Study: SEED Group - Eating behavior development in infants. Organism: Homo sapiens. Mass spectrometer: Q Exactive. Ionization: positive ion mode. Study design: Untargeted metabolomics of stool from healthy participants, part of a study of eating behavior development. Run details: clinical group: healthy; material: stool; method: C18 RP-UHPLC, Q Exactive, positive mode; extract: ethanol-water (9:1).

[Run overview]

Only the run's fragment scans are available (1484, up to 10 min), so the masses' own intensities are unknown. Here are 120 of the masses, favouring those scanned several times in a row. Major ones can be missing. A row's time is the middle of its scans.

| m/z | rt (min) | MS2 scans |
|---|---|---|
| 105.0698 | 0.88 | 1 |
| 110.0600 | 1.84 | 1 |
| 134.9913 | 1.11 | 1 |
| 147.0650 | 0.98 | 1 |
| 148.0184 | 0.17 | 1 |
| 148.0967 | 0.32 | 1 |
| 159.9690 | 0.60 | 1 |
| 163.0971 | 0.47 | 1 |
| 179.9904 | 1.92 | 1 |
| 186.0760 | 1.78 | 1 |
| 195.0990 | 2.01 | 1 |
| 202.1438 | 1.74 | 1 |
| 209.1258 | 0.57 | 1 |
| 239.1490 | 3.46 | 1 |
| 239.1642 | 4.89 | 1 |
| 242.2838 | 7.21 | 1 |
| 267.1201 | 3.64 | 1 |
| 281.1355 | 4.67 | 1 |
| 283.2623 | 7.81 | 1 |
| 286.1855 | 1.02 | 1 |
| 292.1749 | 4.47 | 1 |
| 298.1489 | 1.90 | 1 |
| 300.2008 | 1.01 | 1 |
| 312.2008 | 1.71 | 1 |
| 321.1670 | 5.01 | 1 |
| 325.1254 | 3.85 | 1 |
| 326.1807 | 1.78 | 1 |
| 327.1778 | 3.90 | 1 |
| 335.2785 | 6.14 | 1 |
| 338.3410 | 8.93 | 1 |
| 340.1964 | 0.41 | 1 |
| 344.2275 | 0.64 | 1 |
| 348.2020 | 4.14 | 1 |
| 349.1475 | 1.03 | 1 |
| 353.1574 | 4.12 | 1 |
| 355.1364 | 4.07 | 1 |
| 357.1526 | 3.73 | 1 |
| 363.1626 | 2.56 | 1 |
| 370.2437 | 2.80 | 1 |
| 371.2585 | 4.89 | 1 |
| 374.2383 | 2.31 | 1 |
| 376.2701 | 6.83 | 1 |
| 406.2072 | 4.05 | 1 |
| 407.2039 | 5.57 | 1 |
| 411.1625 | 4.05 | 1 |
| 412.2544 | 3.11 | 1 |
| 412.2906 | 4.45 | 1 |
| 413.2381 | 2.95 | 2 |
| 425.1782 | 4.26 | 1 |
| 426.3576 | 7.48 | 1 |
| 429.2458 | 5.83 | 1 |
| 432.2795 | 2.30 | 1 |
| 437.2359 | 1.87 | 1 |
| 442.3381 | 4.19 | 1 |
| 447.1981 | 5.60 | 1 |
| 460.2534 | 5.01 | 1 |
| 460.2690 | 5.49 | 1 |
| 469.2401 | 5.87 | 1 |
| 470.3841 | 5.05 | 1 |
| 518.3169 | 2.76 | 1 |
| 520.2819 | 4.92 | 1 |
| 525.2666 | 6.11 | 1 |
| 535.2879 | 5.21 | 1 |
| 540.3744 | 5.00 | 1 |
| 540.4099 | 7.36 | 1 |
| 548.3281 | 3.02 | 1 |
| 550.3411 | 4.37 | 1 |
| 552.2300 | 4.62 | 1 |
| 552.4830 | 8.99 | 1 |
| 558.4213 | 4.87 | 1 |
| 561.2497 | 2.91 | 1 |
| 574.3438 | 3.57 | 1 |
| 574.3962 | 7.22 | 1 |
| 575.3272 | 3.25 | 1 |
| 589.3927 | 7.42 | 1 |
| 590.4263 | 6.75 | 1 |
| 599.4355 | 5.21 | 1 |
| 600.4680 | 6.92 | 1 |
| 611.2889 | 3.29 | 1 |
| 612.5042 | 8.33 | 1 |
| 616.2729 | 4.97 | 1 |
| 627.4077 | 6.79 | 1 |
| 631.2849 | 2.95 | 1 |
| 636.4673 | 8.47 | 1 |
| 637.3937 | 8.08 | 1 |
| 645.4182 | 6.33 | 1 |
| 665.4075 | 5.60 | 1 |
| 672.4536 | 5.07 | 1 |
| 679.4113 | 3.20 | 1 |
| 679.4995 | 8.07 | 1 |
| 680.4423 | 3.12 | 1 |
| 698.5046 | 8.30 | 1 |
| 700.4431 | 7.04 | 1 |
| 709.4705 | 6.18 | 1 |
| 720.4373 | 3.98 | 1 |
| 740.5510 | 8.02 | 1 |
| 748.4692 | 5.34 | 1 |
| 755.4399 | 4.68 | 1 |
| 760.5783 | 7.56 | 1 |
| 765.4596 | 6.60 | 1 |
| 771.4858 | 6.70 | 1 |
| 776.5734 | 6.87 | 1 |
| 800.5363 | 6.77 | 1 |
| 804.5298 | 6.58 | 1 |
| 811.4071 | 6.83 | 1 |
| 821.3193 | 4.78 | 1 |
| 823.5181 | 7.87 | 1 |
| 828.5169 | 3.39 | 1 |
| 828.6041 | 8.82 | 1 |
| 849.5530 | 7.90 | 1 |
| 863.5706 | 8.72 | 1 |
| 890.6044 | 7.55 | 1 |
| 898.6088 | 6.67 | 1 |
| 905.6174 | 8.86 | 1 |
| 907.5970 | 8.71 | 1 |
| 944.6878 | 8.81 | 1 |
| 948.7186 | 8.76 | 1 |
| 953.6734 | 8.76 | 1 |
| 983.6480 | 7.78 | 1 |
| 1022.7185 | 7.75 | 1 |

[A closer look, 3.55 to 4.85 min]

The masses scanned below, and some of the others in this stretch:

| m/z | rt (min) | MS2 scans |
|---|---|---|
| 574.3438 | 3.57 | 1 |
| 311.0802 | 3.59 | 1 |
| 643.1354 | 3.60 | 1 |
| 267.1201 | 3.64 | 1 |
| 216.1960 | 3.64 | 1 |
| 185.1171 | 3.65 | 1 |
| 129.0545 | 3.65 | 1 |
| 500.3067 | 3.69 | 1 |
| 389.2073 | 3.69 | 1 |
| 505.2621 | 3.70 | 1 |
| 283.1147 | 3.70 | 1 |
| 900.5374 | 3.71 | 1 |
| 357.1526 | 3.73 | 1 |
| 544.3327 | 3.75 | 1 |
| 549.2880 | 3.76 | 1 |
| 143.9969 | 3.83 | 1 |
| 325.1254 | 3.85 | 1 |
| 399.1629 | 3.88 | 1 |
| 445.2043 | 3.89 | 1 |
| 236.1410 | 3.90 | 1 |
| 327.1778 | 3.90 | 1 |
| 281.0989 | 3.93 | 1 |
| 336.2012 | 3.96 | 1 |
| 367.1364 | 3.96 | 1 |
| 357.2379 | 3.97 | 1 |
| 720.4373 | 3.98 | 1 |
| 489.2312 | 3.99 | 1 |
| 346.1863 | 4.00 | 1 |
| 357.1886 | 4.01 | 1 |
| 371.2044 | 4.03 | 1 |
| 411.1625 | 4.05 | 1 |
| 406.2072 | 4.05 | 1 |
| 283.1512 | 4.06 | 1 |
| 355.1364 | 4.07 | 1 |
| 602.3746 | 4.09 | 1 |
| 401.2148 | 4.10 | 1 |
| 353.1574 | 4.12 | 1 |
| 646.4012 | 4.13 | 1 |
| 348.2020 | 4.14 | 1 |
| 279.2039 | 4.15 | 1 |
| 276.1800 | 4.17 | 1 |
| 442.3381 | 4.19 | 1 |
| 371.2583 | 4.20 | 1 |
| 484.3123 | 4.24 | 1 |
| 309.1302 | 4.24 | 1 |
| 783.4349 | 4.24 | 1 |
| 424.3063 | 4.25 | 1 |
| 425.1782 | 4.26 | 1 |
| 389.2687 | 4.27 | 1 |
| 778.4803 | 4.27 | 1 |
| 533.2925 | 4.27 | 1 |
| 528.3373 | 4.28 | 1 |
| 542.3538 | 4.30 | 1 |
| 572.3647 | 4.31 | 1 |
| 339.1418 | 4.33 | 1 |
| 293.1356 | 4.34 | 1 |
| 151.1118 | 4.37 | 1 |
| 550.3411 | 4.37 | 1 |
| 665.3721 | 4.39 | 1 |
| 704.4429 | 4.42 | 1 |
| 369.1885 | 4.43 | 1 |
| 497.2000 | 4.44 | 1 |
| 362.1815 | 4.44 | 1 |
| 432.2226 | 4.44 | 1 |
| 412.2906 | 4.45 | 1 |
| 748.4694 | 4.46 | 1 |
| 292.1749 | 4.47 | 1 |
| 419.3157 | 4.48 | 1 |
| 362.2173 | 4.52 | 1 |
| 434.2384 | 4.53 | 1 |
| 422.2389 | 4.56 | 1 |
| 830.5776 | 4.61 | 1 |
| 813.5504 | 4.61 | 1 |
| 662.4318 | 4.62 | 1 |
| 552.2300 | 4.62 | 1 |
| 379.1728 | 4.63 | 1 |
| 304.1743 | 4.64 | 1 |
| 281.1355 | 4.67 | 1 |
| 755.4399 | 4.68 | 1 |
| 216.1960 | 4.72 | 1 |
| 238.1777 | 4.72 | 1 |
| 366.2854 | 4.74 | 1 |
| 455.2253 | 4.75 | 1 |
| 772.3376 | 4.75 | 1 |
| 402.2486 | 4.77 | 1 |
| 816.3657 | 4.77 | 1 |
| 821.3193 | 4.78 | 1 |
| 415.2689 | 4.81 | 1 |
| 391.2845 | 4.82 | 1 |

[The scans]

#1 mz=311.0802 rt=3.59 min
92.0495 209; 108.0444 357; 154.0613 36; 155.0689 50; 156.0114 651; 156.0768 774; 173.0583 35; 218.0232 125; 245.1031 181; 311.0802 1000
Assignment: Putatively Sulfadimethoxine (C12H14N4O4S, [M+H]+): S(=O)(=O)(Nc1cc(OC)nc(OC)n1)c1ccc(N)cc1 The isomer Sulfadoxine (COc1ncnc(NS(=O)(=O)c2ccc(N)cc2)c1OC) fits about as well.
Peaks: m/z 311.0802 C12H15N4O4S+ (precursor); m/z 245.1031 C12H13N4O2+ loss of H2O2S; m/z 218.0232 C6H8N3O4S+ loss of C6H7N; m/z 156.0768 C6H10N3O2+ loss of C6H5NO2S; m/z 156.0114 C6H6NO2S+ loss of C6H9N3O2; m/z 154.0613 C6H8N3O2+ loss of C6H7NO2S; m/z 108.0444 C6H6NO+; m/z 92.0495 C6H6N+

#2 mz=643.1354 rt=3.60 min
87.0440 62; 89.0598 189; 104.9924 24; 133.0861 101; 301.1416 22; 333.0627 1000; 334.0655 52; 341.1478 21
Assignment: Appears at about the same time as scan 1, and together they fit one molecule, C12H14N4O4S, as [M+H]+ there and [2M+Na]+ here. [2M+Na]+ of C12H14N4O4S, probably Sulfadimethoxine, COc1cc(NS(=O)(=O)c2ccc(N)cc2)nc(OC)n1. (p = 0.74). Likely class: Benzene and substituted derivatives. This ion alone may not settle the call.
Peaks: m/z 89.0598 C4H9O2+; m/z 87.0440 C4H7O2+

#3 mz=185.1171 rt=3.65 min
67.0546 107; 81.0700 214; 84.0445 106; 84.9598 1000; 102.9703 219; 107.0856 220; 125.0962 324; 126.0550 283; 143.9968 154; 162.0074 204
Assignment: Likely formula C10H16O3 ([M+H]+, ion C10H17O3+). Much of the strong signal is not assigned to this ion.

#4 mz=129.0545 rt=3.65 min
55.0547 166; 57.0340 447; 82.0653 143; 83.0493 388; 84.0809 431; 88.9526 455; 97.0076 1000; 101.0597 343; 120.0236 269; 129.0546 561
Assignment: Neutral losses: CO to 101.0597, CH2O2 to 83.0493, C2H2O3 to 55.0547. Low-mass fragments fit 101.0597 C5H9O2+, 83.0493 C5H7O+, 57.0340 C3H5O+, 55.0547 C4H7+.

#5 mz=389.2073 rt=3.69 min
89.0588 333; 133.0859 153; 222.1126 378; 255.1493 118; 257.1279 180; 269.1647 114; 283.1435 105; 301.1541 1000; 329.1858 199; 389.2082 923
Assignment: Best ion formula, uncertain: C21H29N2O5+. (p = 0.76).
Peaks: m/z 389.2082 C21H29N2O5+ (precursor); m/z 329.1858 C19H25N2O3+ loss of C2H4O2; m/z 301.1541 C17H21N2O3+ loss of C4H8O2; m/z 283.1435 C17H19N2O2+ loss of C4H10O3; m/z 269.1647 C17H21N2O+ loss of C4H8O4; m/z 257.1279 C15H17N2O2+ loss of C6H12O3; m/z 255.1493 C16H19N2O+ loss of C5H10O4; m/z 222.1126 C12H16NO3+ loss of C9H13NO2

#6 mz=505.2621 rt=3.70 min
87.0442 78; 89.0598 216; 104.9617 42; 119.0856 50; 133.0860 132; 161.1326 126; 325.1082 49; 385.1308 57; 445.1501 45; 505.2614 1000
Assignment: Likely formula C22H42O11 ([M+Na]+, ion C22H42NaO11+). This ion alone may not settle the call. (p = 0.90).
Peaks: m/z 505.2614 C22H42NaO11+ (precursor); m/z 161.1326 C12H17+; m/z 119.0856 C9H11+; m/z 89.0598 C4H9O2+; m/z 87.0442 C4H7O2+

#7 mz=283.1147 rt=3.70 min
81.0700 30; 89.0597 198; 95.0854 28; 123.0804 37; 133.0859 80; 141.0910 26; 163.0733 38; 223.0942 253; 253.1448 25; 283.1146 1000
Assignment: Likely formula C12H20O6 ([M+Na]+, ion C12H20NaO6+). (p = 0.86).
Peaks: m/z 283.1146 C12H20NaO6+ (precursor); m/z 223.0942 C10H16NaO4+ loss of C2H4O2; m/z 163.0733 C8H12NaO2+ loss of C4H8O4; m/z 141.0910 C8H13O2+ loss of C4H7NaO4; m/z 123.0804 C8H11O+ loss of C4H9NaO5; m/z 95.0854 C7H11+ loss of C5H9NaO6; m/z 89.0597 C4H9O2+ loss of C8H11NaO4; m/z 81.0700 C6H9+

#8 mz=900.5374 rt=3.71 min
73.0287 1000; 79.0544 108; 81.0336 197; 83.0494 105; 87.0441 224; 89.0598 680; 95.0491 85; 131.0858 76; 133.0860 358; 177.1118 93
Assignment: Best ion formula, uncertain: C39H82NO21+. (p = 0.57).
Peaks: m/z 177.1118 C8H17O4+; m/z 131.0858 C10H11+; m/z 95.0491 C6H7O+; m/z 89.0598 C4H9O2+; m/z 87.0441 C4H7O2+; m/z 83.0494 C5H7O+; m/z 81.0336 C5H5O+; m/z 79.0544 C6H7+; m/z 73.0287 C3H5O2+
Ranked candidates for C39H78O21 [M+NH4]+: O=C(O)CCOCCOCCOCCOCCOCCOCCOCCOCCOCCOCCOCCOCCOCCOCCOCCOCCOCCOCCO, p=0.11; O=COCCOCCOCCOCCOCCOCCOCCOCCOCCOCCOCCOCCOCCOCCOCCOCCOCCOCCOCCO (in silico), p=0.09; COC(=O)COCCOCCOCCOCCOCCOCCOCCOCCOCCOCCOCCOCCOCCOCCOCCOCCOCCOCCO, p=0.06; none of these, p=0.74

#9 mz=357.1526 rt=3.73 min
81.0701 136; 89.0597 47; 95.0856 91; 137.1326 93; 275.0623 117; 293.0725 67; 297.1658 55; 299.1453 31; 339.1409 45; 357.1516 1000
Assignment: Low-mass fragments fit 137.1326 C10H17+, 95.0856 C7H11+, 89.0597 C4H9O2+, 81.0701 C6H9+. Often a marker: 89.0597 (polyethylene glycol unit); isomers are possible.

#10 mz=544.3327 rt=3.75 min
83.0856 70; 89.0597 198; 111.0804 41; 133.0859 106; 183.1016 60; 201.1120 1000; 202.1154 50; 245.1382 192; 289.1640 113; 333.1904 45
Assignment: Tentatively O=C(CCCCCCC(=O)OCCOCCOCCOCCO)OCCOCCOCCOCCO (C24H46O12, [M+NH4]+). (p = 0.62). Likely class: Fatty Acyls.
Peaks: m/z 289.1640 C14H25O6+; m/z 245.1382 C12H21O5+; m/z 201.1120 C10H17O4+; m/z 183.1016 C10H15O3+; m/z 111.0804 C7H11O+; m/z 89.0597 C4H9O2+; m/z 83.0856 C6H11+
Ranked candidates for C24H46O12 [M+NH4]+: O=C(CCCCCCC(=O)OCCOCCOCCOCCO)OCCOCCOCCOCCO, p=0.62; none of these, p=0.38

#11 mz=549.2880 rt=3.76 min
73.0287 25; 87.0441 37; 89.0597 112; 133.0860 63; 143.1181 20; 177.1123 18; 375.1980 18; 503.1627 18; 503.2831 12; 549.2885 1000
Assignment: Comes out with scan 10, and together they fit one molecule, C24H46O12, as [M+NH4]+ there and [M+Na]+ here. Tentatively O=C(CCCCCCC(=O)OCCOCCOCCOCCO)OCCOCCOCCOCCO (C24H46O12, [M+Na]+). This ion alone may not settle the call. (p = 0.56).
Peaks: m/z 549.2885 C24H46NaO12+ (precursor); m/z 503.2831 C23H44NaO10+ loss of CH2O2; m/z 375.1980 C16H32NaO8+ loss of C8H14O4; m/z 177.1123 C8H17O4+; m/z 89.0597 C4H9O2+; m/z 87.0441 C4H7O2+; m/z 73.0287 C3H5O2+

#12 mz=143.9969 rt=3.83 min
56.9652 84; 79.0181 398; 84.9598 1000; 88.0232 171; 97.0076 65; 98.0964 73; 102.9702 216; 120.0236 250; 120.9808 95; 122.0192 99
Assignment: Likely inorganic or metal-containing ion. A better scan would help confirm this. (p = 0.78)

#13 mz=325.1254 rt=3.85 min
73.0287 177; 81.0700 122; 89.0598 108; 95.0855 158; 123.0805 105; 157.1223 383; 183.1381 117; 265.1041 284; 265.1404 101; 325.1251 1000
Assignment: Neutral losses: C2H4O2 to 265.1041. Low-mass fragments fit 157.1223 C9H17O2+, 123.0805 C8H11O+, 95.0855 C7H11+, 89.0598 C4H9O2+, 81.0700 C6H9+, 73.0287 C3H5O2+. Often a marker: 89.0598 (polyethylene glycol unit); isomers are possible.

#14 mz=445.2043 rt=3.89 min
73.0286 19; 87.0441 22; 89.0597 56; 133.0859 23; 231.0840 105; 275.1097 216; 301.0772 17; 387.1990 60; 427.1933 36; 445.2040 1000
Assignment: Likely formula C19H34O10 ([M+Na]+, ion C19H34NaO10+). (p = 0.80).
Peaks: m/z 445.2040 C19H34NaO10+ (precursor); m/z 427.1933 C19H32NaO9+ loss of H2O; m/z 387.1990 C17H32NaO8+ loss of C2H2O2; m/z 275.1097 C10H20NaO7+ loss of C9H14O3; m/z 231.0840 C8H16NaO6+; m/z 89.0597 C4H9O2+; m/z 87.0441 C4H7O2+; m/z 73.0286 C3H5O2+

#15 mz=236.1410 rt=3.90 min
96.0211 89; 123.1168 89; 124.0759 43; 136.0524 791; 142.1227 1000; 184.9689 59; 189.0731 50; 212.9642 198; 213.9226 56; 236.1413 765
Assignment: Best ion formula, uncertain: C11H23ClNO2+. A better scan would help confirm this. (p = 0.71).
Peaks: m/z 236.1413 C11H23ClNO2+ (precursor); m/z 142.1227 C8H16NO+ loss of C3H7ClO; m/z 136.0524 C5H11ClNO+ loss of C6H12O; m/z 123.1168 C9H15+; m/z 96.0211 C2H7ClNO+ loss of C9H16O
Ranked candidates for C11H22ClNO2 [M+H]+: CC1(C)CC(O)CC(C)(C)N1OCCCl (in silico), p=0.12; none of these, p=0.88

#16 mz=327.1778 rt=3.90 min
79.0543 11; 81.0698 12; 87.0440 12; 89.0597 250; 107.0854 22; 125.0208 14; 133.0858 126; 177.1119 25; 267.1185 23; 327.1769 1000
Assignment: Likely formula C15H28O6 ([M+Na]+, ion C15H28NaO6+). A better scan would help confirm this. (p = 0.75).
Peaks: m/z 327.1769 C15H28NaO6+ (precursor); m/z 177.1119 C8H17O4+ loss of C7H11NaO2; m/z 125.0208 C4H6NaO3+; m/z 107.0854 C8H11+; m/z 89.0597 C4H9O2+; m/z 87.0440 C4H7O2+; m/z 81.0698 C6H9+; m/z 79.0543 C6H7+

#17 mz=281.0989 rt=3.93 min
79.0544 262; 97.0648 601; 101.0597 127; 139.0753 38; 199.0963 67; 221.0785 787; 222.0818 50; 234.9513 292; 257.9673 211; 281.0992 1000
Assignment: Likely formula C12H18O6 ([M+Na]+, ion C12H18NaO6+). (p = 0.78).
Peaks: m/z 281.0992 C12H18NaO6+ (precursor); m/z 221.0785 C10H14NaO4+ loss of C2H4O2; m/z 199.0963 C10H15O4+ loss of C2H3NaO2; m/z 139.0753 C8H11O2+ loss of C4H7NaO4; m/z 101.0597 C5H9O2+ loss of C7H9NaO4; m/z 97.0648 C6H9O+ loss of C6H9NaO5; m/z 79.0544 C6H7+
Ranked candidates for C12H18O6 [M+Na]+: (2,3-diacetyloxycyclohexyl) acetate, CC(=O)OC1CCCC(OC(C)=O)C1OC(C)=O, p=0.06; [(2R,3S)-2,3-diacetyloxyhex-5-enyl] acetate, C=CCC(OC(C)=O)C(COC(C)=O)OC(C)=O, p=0.04; none of these, p=0.90

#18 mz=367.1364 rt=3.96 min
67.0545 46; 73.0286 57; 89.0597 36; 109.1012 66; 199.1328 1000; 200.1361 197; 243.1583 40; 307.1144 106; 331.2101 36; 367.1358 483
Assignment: Likely formula C16H24O8 ([M+Na]+, ion C16H24NaO8+). (p = 0.75).
Peaks: m/z 367.1358 C16H24NaO8+ (precursor); m/z 307.1144 C14H20NaO6+ loss of C2H4O2; m/z 243.1583 C13H23O4+ loss of C3HNaO4; m/z 199.1328 C11H19O3+ loss of C5H5NaO5; m/z 109.1012 C8H13+; m/z 73.0286 C3H5O2+; m/z 67.0545 C5H7+

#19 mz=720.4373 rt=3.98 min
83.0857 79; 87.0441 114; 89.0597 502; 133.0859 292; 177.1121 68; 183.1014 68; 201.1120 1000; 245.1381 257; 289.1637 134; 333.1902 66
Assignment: Likely formula C32H62O16 ([M+NH4]+, ion C32H66NO16+). (p = 0.88).
Peaks: m/z 333.1902 C16H29O7+; m/z 289.1637 C14H25O6+; m/z 245.1381 C12H21O5+; m/z 201.1120 C10H17O4+; m/z 183.1014 C10H15O3+; m/z 177.1121 C8H17O4+; m/z 89.0597 C4H9O2+; m/z 87.0441 C4H7O2+; m/z 83.0857 C6H11+
Ranked candidates for C32H62O16 [M+NH4]+: O=C(CCCCCCC(=O)OCCOCCOCCOCCOCCOCCO)OCCOCCOCCOCCOCCOCCO (in silico), p=0.08; O=C(O)CCCCCCC(=O)OCCOCCOCCOCCOCCOCCOCCOCCOCCOCCOCCOCCO (in silico), p=0.08; none of these, p=0.84

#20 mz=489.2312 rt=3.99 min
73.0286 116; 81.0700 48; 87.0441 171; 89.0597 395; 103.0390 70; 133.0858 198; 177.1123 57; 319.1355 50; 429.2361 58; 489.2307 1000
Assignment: Likely formula C21H38O11 ([M+Na]+, ion C21H38NaO11+). A better scan would help confirm this. (p = 0.75).
Peaks: m/z 489.2307 C21H38NaO11+ (precursor); m/z 319.1355 C12H24NaO8+ loss of C9H14O3; m/z 177.1123 C8H17O4+; m/z 103.0390 C4H7O3+; m/z 89.0597 C4H9O2+; m/z 87.0441 C4H7O2+; m/z 81.0700 C6H9+; m/z 73.0286 C3H5O2+

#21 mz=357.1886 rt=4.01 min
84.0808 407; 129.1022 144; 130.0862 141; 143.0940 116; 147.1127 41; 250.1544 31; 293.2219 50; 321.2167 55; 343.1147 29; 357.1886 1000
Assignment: Low-mass fragments fit 147.1127 C6H15N2O2+, 130.0862 C6H12NO2+, 129.1022 C6H13N2O+, 84.0808 C5H10N+. Often a marker: 84.0808 (lysine or pipecolate immonium); isomers are possible.

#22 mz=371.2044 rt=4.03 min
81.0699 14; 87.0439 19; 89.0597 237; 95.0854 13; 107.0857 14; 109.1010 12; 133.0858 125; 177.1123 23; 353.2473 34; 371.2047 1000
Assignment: Best ion formula, uncertain: C22H28NO4+. The selected precursor is its M+1 isotope peak. (p = 0.68)

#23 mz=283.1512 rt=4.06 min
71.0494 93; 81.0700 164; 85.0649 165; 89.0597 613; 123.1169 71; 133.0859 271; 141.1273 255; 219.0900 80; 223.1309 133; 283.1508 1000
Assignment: Best ion formula, uncertain: C13H24NaO5+. (p = 0.83).
Peaks: m/z 283.1508 C13H24NaO5+ (precursor); m/z 223.1309 C11H20NaO3+ loss of C2H4O2; m/z 141.1273 C9H17O+ loss of C4H7NaO4; m/z 123.1169 C9H15+ loss of C4H9NaO5; m/z 89.0597 C4H9O2+ loss of C9H15NaO3; m/z 85.0649 C5H9O+ loss of C8H15NaO4; m/z 81.0700 C6H9+; m/z 71.0494 C4H7O+

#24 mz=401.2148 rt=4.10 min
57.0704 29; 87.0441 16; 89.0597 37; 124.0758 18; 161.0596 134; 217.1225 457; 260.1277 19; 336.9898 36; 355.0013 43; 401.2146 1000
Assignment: Low-mass fragments fit 89.0597 C4H9O2+, 57.0704 C4H9+.

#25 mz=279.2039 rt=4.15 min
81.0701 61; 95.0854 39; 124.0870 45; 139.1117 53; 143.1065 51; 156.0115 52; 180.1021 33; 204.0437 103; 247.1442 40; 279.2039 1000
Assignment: Likely formula C14H28N2O2 ([M+Na]+, ion C14H28N2NaO2+). (p = 0.93). Likely class: Carboxylic acids and derivatives. This ion alone may not settle the call.
Peaks: m/z 279.2039 C14H28N2NaO2+ (precursor); m/z 143.1065 C8H15O2+ loss of C6H13N2Na; m/z 139.1117 C9H15O+ loss of C5H13N2NaO; m/z 95.0854 C7H11+ loss of C7H17N2NaO2; m/z 81.0701 C6H9+ loss of C8H19N2NaO2

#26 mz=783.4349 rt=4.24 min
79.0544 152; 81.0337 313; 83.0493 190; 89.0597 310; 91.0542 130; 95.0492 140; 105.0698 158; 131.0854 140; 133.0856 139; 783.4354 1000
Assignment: Likely formula C35H68O17 ([M+Na]+, ion C35H68NaO17+). This ion alone may not settle the call. (p = 0.84).
Peaks: m/z 783.4354 C35H68NaO17+ (precursor); m/z 131.0854 C10H11+; m/z 105.0698 C8H9+; m/z 95.0492 C6H7O+; m/z 91.0542 C7H7+; m/z 89.0597 C4H9O2+; m/z 83.0493 C5H7O+; m/z 81.0337 C5H5O+; m/z 79.0544 C6H7+

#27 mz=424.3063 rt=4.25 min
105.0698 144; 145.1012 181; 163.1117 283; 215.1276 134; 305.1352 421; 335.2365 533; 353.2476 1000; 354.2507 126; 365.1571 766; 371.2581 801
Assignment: Best ion formula, uncertain: C24H42NO5+. (p = 0.87). Likely class: Steroids and steroid derivatives.
Peaks: m/z 371.2581 C24H35O3+ loss of 2 H2O + NH3; m/z 353.2476 C24H33O2+; m/z 335.2365 C24H31O+; m/z 215.1276 C11H19O4+; m/z 163.1117 C11H15O+; m/z 145.1012 C11H13+; m/z 105.0698 C8H9+
Ranked candidates for C24H38O5 [M+NH4]+: 3-alpha-7-beta-12-keto, CC(CCC(=O)O)C1CCC2C3C(O)CC4CC(O)CCC4(C)C3CC(=O)C12C, p=0.21; 7-Ketodeoxycholic acid, CC(CCC(=O)O)C1CCC2C3C(=O)CC4CC(O)CCC4(C)C3CC(O)C12C, p=0.08; 3beta,7alpha,12alpha-Trihydroxychol-5-en-24-oic Acid, CC(CCC(=O)O)C1CCC2C3C(O)C=C4CC(O)CCC4(C)C3CC(O)C12C, p=0.03; none of these, p=0.68

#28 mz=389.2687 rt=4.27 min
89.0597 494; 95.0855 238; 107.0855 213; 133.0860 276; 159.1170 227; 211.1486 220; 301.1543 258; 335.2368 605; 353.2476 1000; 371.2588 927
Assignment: Likely formula C24H40O6 ([M+H-2H2O]+, ion C24H37O4+). (p = 0.81). Likely class: Steroids and steroid derivatives.
Peaks: m/z 371.2588 C24H35O3+ loss of H2O; m/z 353.2476 C24H33O2+ loss of 2 H2O; m/z 335.2368 C24H31O+ loss of 3 H2O; m/z 211.1486 C16H19+ loss of C8H18O4; m/z 159.1170 C12H15+; m/z 107.0855 C8H11+; m/z 95.0855 C7H11+
Ranked candidates: 3beta,7alpha,12alpha-Trihydroxychol-5-en-24-oic Acid, CC(CCC(=O)O)C1CCC2C3C(O)C=C4CC(O)CCC4(C)C3CC(O)C12C as [M+H-H2O]+, p=0.11; CC(CCC(=O)O)C1CCC2C3C(O)C(O)C4CC(O)CCC4(C)C3CC(O)C12C as [M+H-2H2O]+, p=0.05; CC(CCC(=O)O)C1CCC2C3C(=O)C(O)C4CC(O)CCC4(C)C3CCC12C as [M+H-H2O]+, p=0.04; none of these, p=0.80

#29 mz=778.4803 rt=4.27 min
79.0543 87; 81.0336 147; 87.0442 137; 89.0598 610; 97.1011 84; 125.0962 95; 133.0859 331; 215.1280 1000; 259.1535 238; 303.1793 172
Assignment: Appears at about the same time as scan 26, and together they fit one molecule, C35H68O17, as [M+Na]+ there and [M+NH4]+ here. The ion is then C35H72NO17+.
Peaks: m/z 303.1793 C15H27O6+; m/z 259.1535 C13H23O5+; m/z 215.1280 C11H19O4+; m/z 125.0962 C8H13O+; m/z 97.1011 C7H13+; m/z 89.0598 C4H9O2+; m/z 87.0442 C4H7O2+; m/z 81.0336 C5H5O+; m/z 79.0543 C6H7+
Ranked candidates for C35H68O17 [M+NH4]+: O=C(O)CCCCCCCC(=O)OCCOCCOCCOCCOCCOCCOCCOCCOCCOCCOCCOCCOCCO (in silico), p=0.22; none of these, p=0.78

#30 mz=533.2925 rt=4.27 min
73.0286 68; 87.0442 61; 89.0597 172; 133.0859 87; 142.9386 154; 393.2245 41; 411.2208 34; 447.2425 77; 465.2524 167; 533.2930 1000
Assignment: Best ion formula, uncertain: C24H46NaO11+. This ion alone may not settle the call.

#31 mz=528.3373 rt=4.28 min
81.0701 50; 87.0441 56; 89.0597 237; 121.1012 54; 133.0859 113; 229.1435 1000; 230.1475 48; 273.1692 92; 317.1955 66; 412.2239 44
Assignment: Likely formula C24H46O11 ([M+NH4]+, ion C24H50NO11+). (p = 0.88).
Peaks: m/z 273.1692 C14H25O5+; m/z 229.1435 C12H21O4+; m/z 121.1012 C9H13+; m/z 89.0597 C4H9O2+; m/z 87.0441 C4H7O2+; m/z 81.0701 C6H9+
Ranked candidates for C24H46O11 [M+NH4]+: O=C(O)CCCCCCCCC(=O)OCCOCCOCCOCCOCCOCCOCCO (in silico), p=0.10; O=C(CCCCCCCCC(=O)OCCOCCOCCOCCO)OCCOCCOCCO (in silico), p=0.04; none of these, p=0.86

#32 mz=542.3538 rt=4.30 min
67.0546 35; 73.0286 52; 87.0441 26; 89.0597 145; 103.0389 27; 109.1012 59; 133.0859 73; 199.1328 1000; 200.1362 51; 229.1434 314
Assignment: Likely formula C25H48O11 ([M+NH4]+, ion C25H52NO11+). (p = 0.74).
Peaks: m/z 229.1434 C12H21O4+; m/z 199.1328 C11H19O3+; m/z 109.1012 C8H13+; m/z 89.0597 C4H9O2+; m/z 73.0286 C3H5O2+

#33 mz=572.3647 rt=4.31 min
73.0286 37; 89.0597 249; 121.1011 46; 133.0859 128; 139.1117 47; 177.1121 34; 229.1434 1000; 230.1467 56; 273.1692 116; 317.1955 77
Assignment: Tentatively O=C(CCCCCCCCC(=O)OCCOCCOCCOCCO)OCCOCCOCCOCCO (C26H50O12, [M+NH4]+). (p = 0.67).
Peaks: m/z 273.1692 C14H25O5+; m/z 229.1434 C12H21O4+; m/z 139.1117 C9H15O+; m/z 121.1011 C9H13+; m/z 89.0597 C4H9O2+
Ranked candidates for C26H50O12 [M+NH4]+: O=C(CCCCCCCCC(=O)OCCOCCOCCOCCO)OCCOCCOCCOCCO, p=0.67; none of these, p=0.33

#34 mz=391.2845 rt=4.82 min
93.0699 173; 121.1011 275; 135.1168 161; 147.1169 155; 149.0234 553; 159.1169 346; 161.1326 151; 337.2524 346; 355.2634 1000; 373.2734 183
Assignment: Ion formula C24H39O4+; adduct and structure open. (p = 1.00).
Peaks: m/z 373.2734 C24H37O3+ loss of H2O; m/z 355.2634 C24H35O2+ loss of 2 H2O; m/z 337.2524 C24H33O+ loss of 3 H2O; m/z 161.1326 C12H17+; m/z 159.1169 C12H15+; m/z 149.0234 C8H5O3+; m/z 147.1169 C11H15+; m/z 135.1168 C10H15+; m/z 121.1011 C9H13+; m/z 93.0699 C7H9+

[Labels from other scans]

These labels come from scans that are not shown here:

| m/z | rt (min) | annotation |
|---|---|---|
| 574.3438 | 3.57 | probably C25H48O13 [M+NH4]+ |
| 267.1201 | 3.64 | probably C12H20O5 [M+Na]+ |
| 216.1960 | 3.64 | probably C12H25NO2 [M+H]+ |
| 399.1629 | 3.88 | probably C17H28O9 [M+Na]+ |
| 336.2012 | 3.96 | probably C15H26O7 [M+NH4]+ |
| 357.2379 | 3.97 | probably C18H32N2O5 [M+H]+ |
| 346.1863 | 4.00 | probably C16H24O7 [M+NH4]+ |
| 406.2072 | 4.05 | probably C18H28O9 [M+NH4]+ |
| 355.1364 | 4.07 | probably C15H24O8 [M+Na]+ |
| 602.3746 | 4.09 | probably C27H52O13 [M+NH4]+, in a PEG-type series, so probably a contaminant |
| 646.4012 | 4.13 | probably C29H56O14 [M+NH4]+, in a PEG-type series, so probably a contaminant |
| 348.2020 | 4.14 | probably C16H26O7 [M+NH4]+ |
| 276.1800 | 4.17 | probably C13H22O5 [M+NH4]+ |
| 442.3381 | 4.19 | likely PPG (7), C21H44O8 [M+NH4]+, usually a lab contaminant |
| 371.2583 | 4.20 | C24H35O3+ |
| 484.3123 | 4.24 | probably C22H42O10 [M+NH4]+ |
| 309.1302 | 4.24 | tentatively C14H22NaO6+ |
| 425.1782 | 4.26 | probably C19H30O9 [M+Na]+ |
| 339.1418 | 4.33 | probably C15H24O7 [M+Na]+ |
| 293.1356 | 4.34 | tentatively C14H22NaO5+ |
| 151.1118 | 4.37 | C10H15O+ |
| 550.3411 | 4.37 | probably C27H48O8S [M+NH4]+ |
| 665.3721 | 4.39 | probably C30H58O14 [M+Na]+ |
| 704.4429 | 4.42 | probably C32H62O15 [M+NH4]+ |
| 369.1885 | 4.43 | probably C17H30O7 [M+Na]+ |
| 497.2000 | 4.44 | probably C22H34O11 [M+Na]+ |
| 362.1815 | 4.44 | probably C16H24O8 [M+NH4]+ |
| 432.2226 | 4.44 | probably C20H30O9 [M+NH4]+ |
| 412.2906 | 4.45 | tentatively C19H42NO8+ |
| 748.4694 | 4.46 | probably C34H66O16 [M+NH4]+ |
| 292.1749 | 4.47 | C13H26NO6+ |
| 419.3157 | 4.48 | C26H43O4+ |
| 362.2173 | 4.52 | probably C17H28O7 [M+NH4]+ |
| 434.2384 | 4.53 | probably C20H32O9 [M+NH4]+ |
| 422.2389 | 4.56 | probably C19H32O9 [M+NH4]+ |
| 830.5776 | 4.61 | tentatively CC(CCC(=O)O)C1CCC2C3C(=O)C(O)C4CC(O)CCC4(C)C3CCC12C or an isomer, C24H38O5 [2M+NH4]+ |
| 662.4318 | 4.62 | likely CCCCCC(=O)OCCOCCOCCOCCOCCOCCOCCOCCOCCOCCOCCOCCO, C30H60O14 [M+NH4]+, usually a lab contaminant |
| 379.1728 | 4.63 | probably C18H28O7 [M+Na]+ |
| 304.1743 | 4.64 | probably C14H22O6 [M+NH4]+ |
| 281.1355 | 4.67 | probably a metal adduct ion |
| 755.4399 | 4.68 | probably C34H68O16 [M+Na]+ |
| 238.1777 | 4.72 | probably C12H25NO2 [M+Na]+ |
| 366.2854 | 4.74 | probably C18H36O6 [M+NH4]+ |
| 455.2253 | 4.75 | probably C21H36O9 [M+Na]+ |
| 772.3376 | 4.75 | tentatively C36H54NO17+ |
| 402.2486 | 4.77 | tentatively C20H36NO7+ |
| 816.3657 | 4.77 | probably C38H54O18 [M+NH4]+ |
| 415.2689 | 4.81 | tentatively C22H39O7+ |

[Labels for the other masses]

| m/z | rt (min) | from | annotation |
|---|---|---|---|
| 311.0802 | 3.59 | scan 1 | putatively Sulfadimethoxine or an isomer, C12H14N4O4S [M+H]+, often an added standard |
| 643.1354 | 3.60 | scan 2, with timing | probably [2M+Na]+ of the molecule that gives 311.0802 (putatively Sulfadimethoxine or an isomer), often an added standard |
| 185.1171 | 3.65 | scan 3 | probably C10H16O3 [M+H]+ (the spectrum may be mixed) |
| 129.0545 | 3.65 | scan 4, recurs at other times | unassigned (perhaps background, or a peak's tail) |
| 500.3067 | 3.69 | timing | probably [M+NH4]+ of the molecule that gives 505.2621 (C22H42O11) |
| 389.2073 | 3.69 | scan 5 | tentatively C21H29N2O5+ |
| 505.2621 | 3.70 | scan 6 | probably C22H42O11 [M+Na]+ |
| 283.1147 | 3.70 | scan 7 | probably C12H20O6 [M+Na]+ |
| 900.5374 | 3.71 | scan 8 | tentatively C39H82NO21+ |
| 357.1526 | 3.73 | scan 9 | unassigned |
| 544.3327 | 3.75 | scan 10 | tentatively O=C(CCCCCCC(=O)OCCOCCOCCOCCO)OCCOCCOCCOCCO, C24H46O12 [M+NH4]+, usually a lab contaminant |
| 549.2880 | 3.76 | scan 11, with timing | probably [M+Na]+ of the molecule that gives 544.3327 (tentatively O=C(CCCCCCC(=O)OCCOCCOCCOCCO)OCCOCCOCCOCCO), usually a lab contaminant |
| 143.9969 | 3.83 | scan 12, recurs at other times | probably an inorganic or metal-containing ion (perhaps background, or a peak's tail) |
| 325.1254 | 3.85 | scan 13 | unassigned |
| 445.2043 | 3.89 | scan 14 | probably C19H34O10 [M+Na]+ |
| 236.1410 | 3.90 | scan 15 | tentatively C11H23ClNO2+ |
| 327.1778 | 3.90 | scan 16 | probably C15H28O6 [M+Na]+ |
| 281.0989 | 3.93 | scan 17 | probably C12H18O6 [M+Na]+ |
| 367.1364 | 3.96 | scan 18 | probably C16H24O8 [M+Na]+ |
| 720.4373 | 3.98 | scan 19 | probably C32H62O16 [M+NH4]+, in a PEG-type series, so probably a contaminant |
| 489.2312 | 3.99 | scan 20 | probably C21H38O11 [M+Na]+ |
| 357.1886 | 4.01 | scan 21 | unassigned |
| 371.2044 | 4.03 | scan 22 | perhaps an isotope peak of C22H28NO4+ |
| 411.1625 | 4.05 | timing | probably [M+Na]+ of the molecule that gives 406.2072 (C18H28O9) |
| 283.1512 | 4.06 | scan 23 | tentatively C13H24NaO5+ |
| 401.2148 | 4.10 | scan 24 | unassigned |
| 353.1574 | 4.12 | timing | probably [M+Na]+ of the molecule that gives 348.2020 (C16H26O7) |
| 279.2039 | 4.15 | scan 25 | probably C14H28N2O2 [M+Na]+ |
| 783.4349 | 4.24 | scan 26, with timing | probably [M+Na]+ of the molecule that gives 778.4803 (C35H68O17), in a PEG-type series, so probably a contaminant |
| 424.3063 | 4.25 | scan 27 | tentatively C24H42NO5+ |
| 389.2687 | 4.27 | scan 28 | probably C24H40O6 [M+H-2H2O]+ |
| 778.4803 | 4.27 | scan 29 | probably C35H68O17 [M+NH4]+, in a PEG-type series, so probably a contaminant |
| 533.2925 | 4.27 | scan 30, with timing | probably [M+Na]+ of the molecule that gives 528.3373 (C24H46O11) |
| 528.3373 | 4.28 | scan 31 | probably C24H46O11 [M+NH4]+ |
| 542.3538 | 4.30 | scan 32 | probably C25H48O11 [M+NH4]+ |
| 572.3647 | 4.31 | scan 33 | tentatively O=C(CCCCCCCCC(=O)OCCOCCOCCOCCO)OCCOCCOCCOCCO, C26H50O12 [M+NH4]+, usually a lab contaminant |
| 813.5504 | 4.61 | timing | probably [2M+H]+ of the molecule that gives 830.5776 (C24H38O5) |
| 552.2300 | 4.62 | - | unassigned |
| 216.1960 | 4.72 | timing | probably [M+H]+ of the molecule that gives 238.1777 (C12H25NO2) |
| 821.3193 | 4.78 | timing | probably [M+Na]+ of the molecule that gives 816.3657 (C38H54O18) |
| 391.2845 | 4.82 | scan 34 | C24H39O4+ |

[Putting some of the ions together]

- At 3.59 min, 2 masses probably come from one molecule, putatively Sulfadimethoxine or an isomer (C12H14N4O4S), often an added standard: 311.0802 [M+H]+ and 643.1354 [2M+Na]+.
- At 3.70 min, 2 masses probably come from one molecule, C22H42O11: 505.2621 [M+Na]+ and 500.3067 [M+NH4]+.
- At 3.75 min, 2 masses probably come from one molecule, tentatively O=C(CCCCCCC(=O)OCCOCCOCCOCCO)OCCOCCOCCOCCO (C24H46O12), usually a lab contaminant: 544.3327 [M+NH4]+ and 549.2880 [M+Na]+.
- At 4.05 min, 2 masses probably come from one molecule, C18H28O9: 406.2072 [M+NH4]+ and 411.1625 [M+Na]+.
- At 4.14 min, 2 masses probably come from one molecule, C16H26O7: 348.2020 [M+NH4]+ and 353.1574 [M+Na]+.
- At 4.27 min, 2 masses probably come from one molecule, C35H68O17, in a PEG-type series, so probably a contaminant: 778.4803 [M+NH4]+ and 783.4349 [M+Na]+.
- At 4.28 min, 2 masses probably come from one molecule, C24H46O11: 528.3373 [M+NH4]+ and 533.2925 [M+Na]+.
- At 4.61 min, 2 masses probably come from one molecule, tentatively CC(CCC(=O)O)C1CCC2C3C(=O)C(O)C4CC(O)CCC4(C)C3CCC12C or an isomer (C24H38O5): 830.5776 [2M+NH4]+ and 813.5504 [2M+H]+.
- At 4.72 min, 2 masses probably come from one molecule, C12H25NO2: 238.1777 [M+Na]+ and 216.1960 [M+H]+.
- At 4.77 min, 2 masses probably come from one molecule, C38H54O18: 816.3657 [M+NH4]+ and 821.3193 [M+Na]+.